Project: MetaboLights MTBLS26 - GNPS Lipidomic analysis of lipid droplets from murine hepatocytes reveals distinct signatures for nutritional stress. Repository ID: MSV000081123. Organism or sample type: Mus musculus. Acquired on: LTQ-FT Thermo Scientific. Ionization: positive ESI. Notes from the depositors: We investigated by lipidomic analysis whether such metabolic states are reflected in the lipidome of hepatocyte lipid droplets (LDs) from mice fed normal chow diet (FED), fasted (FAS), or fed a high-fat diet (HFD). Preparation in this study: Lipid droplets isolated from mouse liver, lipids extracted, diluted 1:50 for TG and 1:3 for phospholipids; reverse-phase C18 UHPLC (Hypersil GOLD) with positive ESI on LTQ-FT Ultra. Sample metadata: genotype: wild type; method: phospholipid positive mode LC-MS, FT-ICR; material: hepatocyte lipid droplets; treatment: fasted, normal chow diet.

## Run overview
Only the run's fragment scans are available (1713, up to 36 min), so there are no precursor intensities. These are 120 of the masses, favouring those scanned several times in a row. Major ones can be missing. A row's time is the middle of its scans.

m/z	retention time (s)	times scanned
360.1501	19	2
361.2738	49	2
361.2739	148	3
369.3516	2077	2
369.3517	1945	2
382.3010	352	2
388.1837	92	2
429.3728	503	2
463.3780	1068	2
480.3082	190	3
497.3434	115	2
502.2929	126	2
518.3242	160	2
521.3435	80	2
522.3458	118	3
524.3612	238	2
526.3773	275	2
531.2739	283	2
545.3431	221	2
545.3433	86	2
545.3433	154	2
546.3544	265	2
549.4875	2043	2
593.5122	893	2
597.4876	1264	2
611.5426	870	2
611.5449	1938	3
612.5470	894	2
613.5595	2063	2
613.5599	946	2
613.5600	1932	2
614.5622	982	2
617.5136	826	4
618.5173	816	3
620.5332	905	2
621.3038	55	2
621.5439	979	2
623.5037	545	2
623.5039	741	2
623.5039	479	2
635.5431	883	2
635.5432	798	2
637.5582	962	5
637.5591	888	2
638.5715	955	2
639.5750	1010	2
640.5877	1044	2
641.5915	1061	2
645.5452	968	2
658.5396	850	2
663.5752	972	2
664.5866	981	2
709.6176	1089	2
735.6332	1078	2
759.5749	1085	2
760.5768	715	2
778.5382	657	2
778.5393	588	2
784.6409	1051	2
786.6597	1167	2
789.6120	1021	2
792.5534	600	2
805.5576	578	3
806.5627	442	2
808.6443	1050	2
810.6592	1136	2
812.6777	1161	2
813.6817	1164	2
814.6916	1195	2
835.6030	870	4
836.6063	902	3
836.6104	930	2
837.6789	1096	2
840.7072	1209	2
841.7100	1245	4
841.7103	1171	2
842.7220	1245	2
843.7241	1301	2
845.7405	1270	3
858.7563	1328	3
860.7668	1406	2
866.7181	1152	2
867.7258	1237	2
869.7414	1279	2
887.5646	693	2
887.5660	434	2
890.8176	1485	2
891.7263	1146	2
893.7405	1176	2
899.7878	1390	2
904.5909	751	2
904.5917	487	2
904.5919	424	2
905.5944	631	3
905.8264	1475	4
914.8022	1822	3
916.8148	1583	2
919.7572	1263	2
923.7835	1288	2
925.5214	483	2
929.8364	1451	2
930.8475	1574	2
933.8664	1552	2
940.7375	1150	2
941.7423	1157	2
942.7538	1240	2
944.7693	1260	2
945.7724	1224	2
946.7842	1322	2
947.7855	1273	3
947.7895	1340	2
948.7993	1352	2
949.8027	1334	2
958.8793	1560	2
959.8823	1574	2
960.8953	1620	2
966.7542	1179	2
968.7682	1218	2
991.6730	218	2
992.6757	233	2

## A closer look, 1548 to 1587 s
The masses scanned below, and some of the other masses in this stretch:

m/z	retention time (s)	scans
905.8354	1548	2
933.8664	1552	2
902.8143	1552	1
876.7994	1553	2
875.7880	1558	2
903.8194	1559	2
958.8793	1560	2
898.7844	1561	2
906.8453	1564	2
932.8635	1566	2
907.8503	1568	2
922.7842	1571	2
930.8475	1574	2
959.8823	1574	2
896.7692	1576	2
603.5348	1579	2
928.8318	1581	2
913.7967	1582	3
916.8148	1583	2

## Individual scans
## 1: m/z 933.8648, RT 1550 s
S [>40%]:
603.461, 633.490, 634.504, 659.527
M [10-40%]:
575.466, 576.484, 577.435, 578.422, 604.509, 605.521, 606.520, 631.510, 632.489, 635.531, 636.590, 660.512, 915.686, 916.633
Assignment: Best ion formula, uncertain: C59H114NO6+. The selected precursor is its M+1 isotope peak.

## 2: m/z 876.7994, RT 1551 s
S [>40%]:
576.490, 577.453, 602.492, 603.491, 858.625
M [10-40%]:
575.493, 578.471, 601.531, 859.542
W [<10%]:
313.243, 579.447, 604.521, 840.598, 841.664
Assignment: Best ion formula, uncertain: C55H106NO6+. A better scan would help confirm this. Some main peaks are unassigned, so the spectrum may be mixed.

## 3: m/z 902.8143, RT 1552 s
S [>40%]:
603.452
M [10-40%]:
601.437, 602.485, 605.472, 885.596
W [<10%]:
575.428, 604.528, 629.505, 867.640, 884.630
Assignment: The ion is C57H108NO6+. Some main peaks are unassigned, so the spectrum may be mixed.

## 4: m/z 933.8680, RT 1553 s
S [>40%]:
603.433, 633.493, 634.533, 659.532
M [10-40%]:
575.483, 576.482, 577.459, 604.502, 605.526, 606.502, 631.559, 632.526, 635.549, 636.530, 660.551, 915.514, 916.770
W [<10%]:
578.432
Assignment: Best ion formula, uncertain: C59H114NO6+. The selected precursor is its M+1 isotope peak.

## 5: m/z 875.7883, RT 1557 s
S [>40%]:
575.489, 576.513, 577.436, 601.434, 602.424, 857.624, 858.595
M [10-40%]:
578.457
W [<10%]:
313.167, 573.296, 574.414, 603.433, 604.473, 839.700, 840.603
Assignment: Best ion formula, uncertain: C55H104NO6+. The selected precursor is its M+1 isotope peak.

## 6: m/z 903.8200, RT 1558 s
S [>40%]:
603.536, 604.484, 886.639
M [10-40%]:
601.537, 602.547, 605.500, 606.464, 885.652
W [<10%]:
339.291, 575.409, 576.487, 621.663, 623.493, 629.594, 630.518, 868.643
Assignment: Best ion formula, uncertain: C57H108NO6+. The selected precursor is its M+1 isotope peak.

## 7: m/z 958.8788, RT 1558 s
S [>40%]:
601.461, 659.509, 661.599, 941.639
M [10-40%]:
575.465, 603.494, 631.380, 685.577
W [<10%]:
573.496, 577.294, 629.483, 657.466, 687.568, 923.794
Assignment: Best ion formula, uncertain: C61H116NO6+. Some main peaks are unassigned, so the spectrum may be mixed.

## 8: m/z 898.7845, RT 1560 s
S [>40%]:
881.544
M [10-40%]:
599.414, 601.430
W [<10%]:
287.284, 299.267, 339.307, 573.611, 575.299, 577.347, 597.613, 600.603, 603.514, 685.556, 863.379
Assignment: Best ion formula, uncertain: C57H104NO6+. Some main peaks are unassigned, so the spectrum may be mixed.

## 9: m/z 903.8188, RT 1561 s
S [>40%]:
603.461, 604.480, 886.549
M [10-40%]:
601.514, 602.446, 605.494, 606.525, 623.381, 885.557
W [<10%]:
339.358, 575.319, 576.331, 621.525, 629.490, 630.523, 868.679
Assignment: Best ion formula, uncertain: C57H108NO6+. The selected precursor is its M+1 isotope peak.

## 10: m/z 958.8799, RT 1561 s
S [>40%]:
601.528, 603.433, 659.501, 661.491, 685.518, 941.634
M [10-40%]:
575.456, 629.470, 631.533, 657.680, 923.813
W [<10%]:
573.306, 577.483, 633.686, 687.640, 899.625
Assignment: Best ion formula, uncertain: C61H116NO6+. Some main peaks are unassigned, so the spectrum may be mixed.

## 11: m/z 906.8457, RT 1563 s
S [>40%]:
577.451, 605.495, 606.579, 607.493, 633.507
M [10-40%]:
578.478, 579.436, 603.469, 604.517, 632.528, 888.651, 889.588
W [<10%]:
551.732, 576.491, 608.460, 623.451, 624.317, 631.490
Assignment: Best ion formula, uncertain: C57H112NO6+. A better scan would help confirm this. Some main peaks are unassigned, so the spectrum may be mixed.

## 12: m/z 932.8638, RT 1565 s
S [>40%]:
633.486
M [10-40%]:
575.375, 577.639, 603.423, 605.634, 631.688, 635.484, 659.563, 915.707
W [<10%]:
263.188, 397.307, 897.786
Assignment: Best ion formula, uncertain: C59H114NO6+. Some main peaks are unassigned, so the spectrum may be mixed.

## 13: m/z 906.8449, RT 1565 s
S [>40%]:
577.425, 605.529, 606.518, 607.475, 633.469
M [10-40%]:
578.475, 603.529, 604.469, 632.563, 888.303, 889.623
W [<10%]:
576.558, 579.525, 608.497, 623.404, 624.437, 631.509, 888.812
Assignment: Best ion formula, uncertain: C57H112NO6+. Some main peaks are unassigned, so the spectrum may be mixed.

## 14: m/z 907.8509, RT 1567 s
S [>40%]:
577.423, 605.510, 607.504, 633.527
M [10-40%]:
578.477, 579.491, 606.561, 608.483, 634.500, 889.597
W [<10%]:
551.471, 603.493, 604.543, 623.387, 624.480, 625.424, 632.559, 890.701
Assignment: Best ion formula, uncertain: C57H112NO6+. The selected precursor is its M+1 isotope peak.

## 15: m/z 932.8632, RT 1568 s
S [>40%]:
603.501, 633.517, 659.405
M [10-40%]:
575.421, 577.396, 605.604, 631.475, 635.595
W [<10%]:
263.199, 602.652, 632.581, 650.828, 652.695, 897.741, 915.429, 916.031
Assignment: Best ion formula, uncertain: C59H114NO6+. Some main peaks are unassigned, so the spectrum may be mixed.

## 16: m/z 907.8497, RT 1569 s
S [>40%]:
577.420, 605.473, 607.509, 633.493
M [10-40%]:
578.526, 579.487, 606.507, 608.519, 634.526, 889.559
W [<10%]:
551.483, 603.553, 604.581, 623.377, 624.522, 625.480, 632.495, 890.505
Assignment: Best ion formula, uncertain: C57H112NO6+. The selected precursor is its M+1 isotope peak.

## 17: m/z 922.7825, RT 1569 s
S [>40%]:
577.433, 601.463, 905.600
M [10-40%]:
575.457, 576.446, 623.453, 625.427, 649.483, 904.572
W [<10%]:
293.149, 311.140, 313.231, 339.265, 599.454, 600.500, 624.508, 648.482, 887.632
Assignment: Best ion formula, uncertain: C59H104NO6+. Some main peaks are unassigned, so the spectrum may be mixed.

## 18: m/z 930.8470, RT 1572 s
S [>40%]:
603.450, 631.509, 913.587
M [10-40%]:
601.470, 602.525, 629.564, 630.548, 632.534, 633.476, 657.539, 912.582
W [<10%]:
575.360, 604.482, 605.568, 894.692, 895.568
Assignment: Best ion formula, uncertain: C59H112NO6+. Some main peaks are unassigned, so the spectrum may be mixed.

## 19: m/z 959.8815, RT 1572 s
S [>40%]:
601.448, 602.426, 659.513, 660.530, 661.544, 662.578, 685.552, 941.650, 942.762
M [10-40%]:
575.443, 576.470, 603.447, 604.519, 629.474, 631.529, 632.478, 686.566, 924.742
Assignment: Best ion formula, uncertain: C61H116NO6+. The selected precursor is its M+1 isotope peak.

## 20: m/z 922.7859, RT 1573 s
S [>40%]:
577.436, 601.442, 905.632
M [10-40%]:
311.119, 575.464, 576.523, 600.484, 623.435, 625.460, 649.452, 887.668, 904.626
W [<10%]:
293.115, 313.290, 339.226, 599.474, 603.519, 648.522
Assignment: Best ion formula, uncertain: C59H104NO6+. Some main peaks are unassigned, so the spectrum may be mixed.

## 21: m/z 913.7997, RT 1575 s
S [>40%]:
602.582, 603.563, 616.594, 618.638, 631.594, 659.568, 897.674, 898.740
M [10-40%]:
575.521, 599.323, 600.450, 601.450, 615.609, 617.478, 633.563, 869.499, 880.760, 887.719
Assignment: The ion is C57H105N2O6+. This ion alone may not settle the call.
Peaks:
- 575.521 = C34H71O6+
- 601.450 = C37H61O6+
- 602.582 = C40H76NO2+
- 603.563 = C35H75N2O5+
- 617.478 = C38H65O6+
- 631.594 = C37H79N2O5+
- 633.563 = C39H73N2O4+
- 659.568 = C41H75N2O4+

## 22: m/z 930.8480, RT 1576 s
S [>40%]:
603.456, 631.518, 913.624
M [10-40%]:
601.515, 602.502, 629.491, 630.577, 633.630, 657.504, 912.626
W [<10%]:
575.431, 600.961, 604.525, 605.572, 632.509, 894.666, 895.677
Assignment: The ion is C59H112NO6+.

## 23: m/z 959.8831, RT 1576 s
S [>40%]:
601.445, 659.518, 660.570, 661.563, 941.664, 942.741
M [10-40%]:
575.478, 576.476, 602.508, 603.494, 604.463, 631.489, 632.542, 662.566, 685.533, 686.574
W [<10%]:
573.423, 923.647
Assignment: Best ion formula, uncertain: C61H116NO6+. The selected precursor is its M+1 isotope peak.

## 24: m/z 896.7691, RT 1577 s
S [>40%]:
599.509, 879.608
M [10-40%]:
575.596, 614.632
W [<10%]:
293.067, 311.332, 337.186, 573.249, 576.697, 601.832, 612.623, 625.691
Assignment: The ion is C57H102NO6+. Some main peaks are unassigned, so the spectrum may be mixed.

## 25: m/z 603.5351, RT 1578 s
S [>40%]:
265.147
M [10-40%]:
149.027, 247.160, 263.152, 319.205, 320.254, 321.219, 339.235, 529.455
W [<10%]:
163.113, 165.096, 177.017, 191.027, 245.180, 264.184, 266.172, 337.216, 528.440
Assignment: Best ion formula, uncertain: C39H71O4+. A better scan would help confirm this. Some main peaks are unassigned, so the spectrum may be mixed.

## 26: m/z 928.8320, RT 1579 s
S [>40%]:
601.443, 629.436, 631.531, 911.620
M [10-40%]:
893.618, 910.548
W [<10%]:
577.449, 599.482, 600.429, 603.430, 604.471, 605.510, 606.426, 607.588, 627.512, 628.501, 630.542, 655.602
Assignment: Best ion formula, uncertain: C59H110NO6+. Some main peaks are unassigned, so the spectrum may be mixed.

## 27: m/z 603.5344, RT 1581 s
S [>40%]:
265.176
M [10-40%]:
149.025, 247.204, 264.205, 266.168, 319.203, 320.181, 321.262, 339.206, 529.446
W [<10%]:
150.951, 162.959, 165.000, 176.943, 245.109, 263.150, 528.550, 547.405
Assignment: Best ion formula, uncertain: C39H71O4+. A better scan would help confirm this. Some main peaks are unassigned, so the spectrum may be mixed.

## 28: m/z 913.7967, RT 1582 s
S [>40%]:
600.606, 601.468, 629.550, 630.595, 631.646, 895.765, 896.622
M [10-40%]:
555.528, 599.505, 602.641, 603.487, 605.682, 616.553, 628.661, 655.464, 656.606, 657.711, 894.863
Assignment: Best ion formula, uncertain: C57H105N2O6+. This ion alone may not settle the call.
Peaks:
- 555.528 = C37H67N2O+
- 599.505 = C39H67O4+
- 600.606 = C41H78NO+
- 616.553 = C36H74NO6+
- 631.646 = C42H83N2O+

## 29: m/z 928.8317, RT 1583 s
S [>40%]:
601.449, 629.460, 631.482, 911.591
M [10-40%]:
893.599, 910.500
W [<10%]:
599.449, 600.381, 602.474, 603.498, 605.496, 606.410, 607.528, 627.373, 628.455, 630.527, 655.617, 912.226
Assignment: Best ion formula, uncertain: C59H110NO6+. Some main peaks are unassigned, so the spectrum may be mixed.

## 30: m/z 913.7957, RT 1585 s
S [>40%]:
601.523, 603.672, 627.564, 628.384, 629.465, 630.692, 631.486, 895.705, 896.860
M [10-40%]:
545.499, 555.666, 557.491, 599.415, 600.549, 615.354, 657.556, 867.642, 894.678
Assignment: Best ion formula, uncertain: C57H105N2O6+. This ion alone may not settle the call.
Peaks:
- 545.499 = C35H65N2O2+
- 601.523 = C39H69O4+
- 627.564 = C37H75N2O5+
- 630.692 = C44H88N+
- 657.556 = C41H73N2O4+

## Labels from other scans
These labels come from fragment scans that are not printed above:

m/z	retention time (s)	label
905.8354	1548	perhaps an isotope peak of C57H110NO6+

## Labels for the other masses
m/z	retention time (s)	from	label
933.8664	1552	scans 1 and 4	perhaps an isotope peak of C59H114NO6+
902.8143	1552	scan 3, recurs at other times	probably C57H108NO6+ (the spectrum may be mixed) (perhaps background, or a peak's tail)
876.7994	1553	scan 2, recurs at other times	tentatively C55H106NO6+ (the spectrum may be mixed) (perhaps background, or a peak's tail)
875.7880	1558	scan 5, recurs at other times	perhaps an isotope peak of C55H104NO6+ (perhaps background, or a peak's tail)
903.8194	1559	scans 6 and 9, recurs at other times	perhaps an isotope peak of C57H108NO6+ (perhaps background, or a peak's tail)
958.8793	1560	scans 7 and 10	tentatively C61H116NO6+ (the spectrum may be mixed)
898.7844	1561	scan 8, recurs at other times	tentatively C57H104NO6+ (the spectrum may be mixed) (perhaps background, or a peak's tail)
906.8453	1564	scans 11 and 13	tentatively C57H112NO6+ (the spectrum may be mixed)
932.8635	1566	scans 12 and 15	tentatively C59H114NO6+ (the spectrum may be mixed)
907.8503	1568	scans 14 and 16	perhaps an isotope peak of C57H112NO6+
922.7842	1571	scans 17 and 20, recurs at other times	tentatively C59H104NO6+ (the spectrum may be mixed) (perhaps background, or a peak's tail)
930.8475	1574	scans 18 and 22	tentatively C59H112NO6+ (the spectrum may be mixed)
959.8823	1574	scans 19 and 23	perhaps an isotope peak of C61H116NO6+
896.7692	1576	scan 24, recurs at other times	probably C57H102NO6+ (the spectrum may be mixed) (perhaps background, or a peak's tail)
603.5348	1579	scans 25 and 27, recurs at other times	tentatively C39H71O4+ (the spectrum may be mixed) (perhaps background, or a peak's tail)
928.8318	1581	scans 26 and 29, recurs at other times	tentatively C59H110NO6+ (the spectrum may be mixed) (perhaps background, or a peak's tail)
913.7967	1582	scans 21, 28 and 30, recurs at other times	probably C57H105N2O6+ (perhaps background, or a peak's tail)
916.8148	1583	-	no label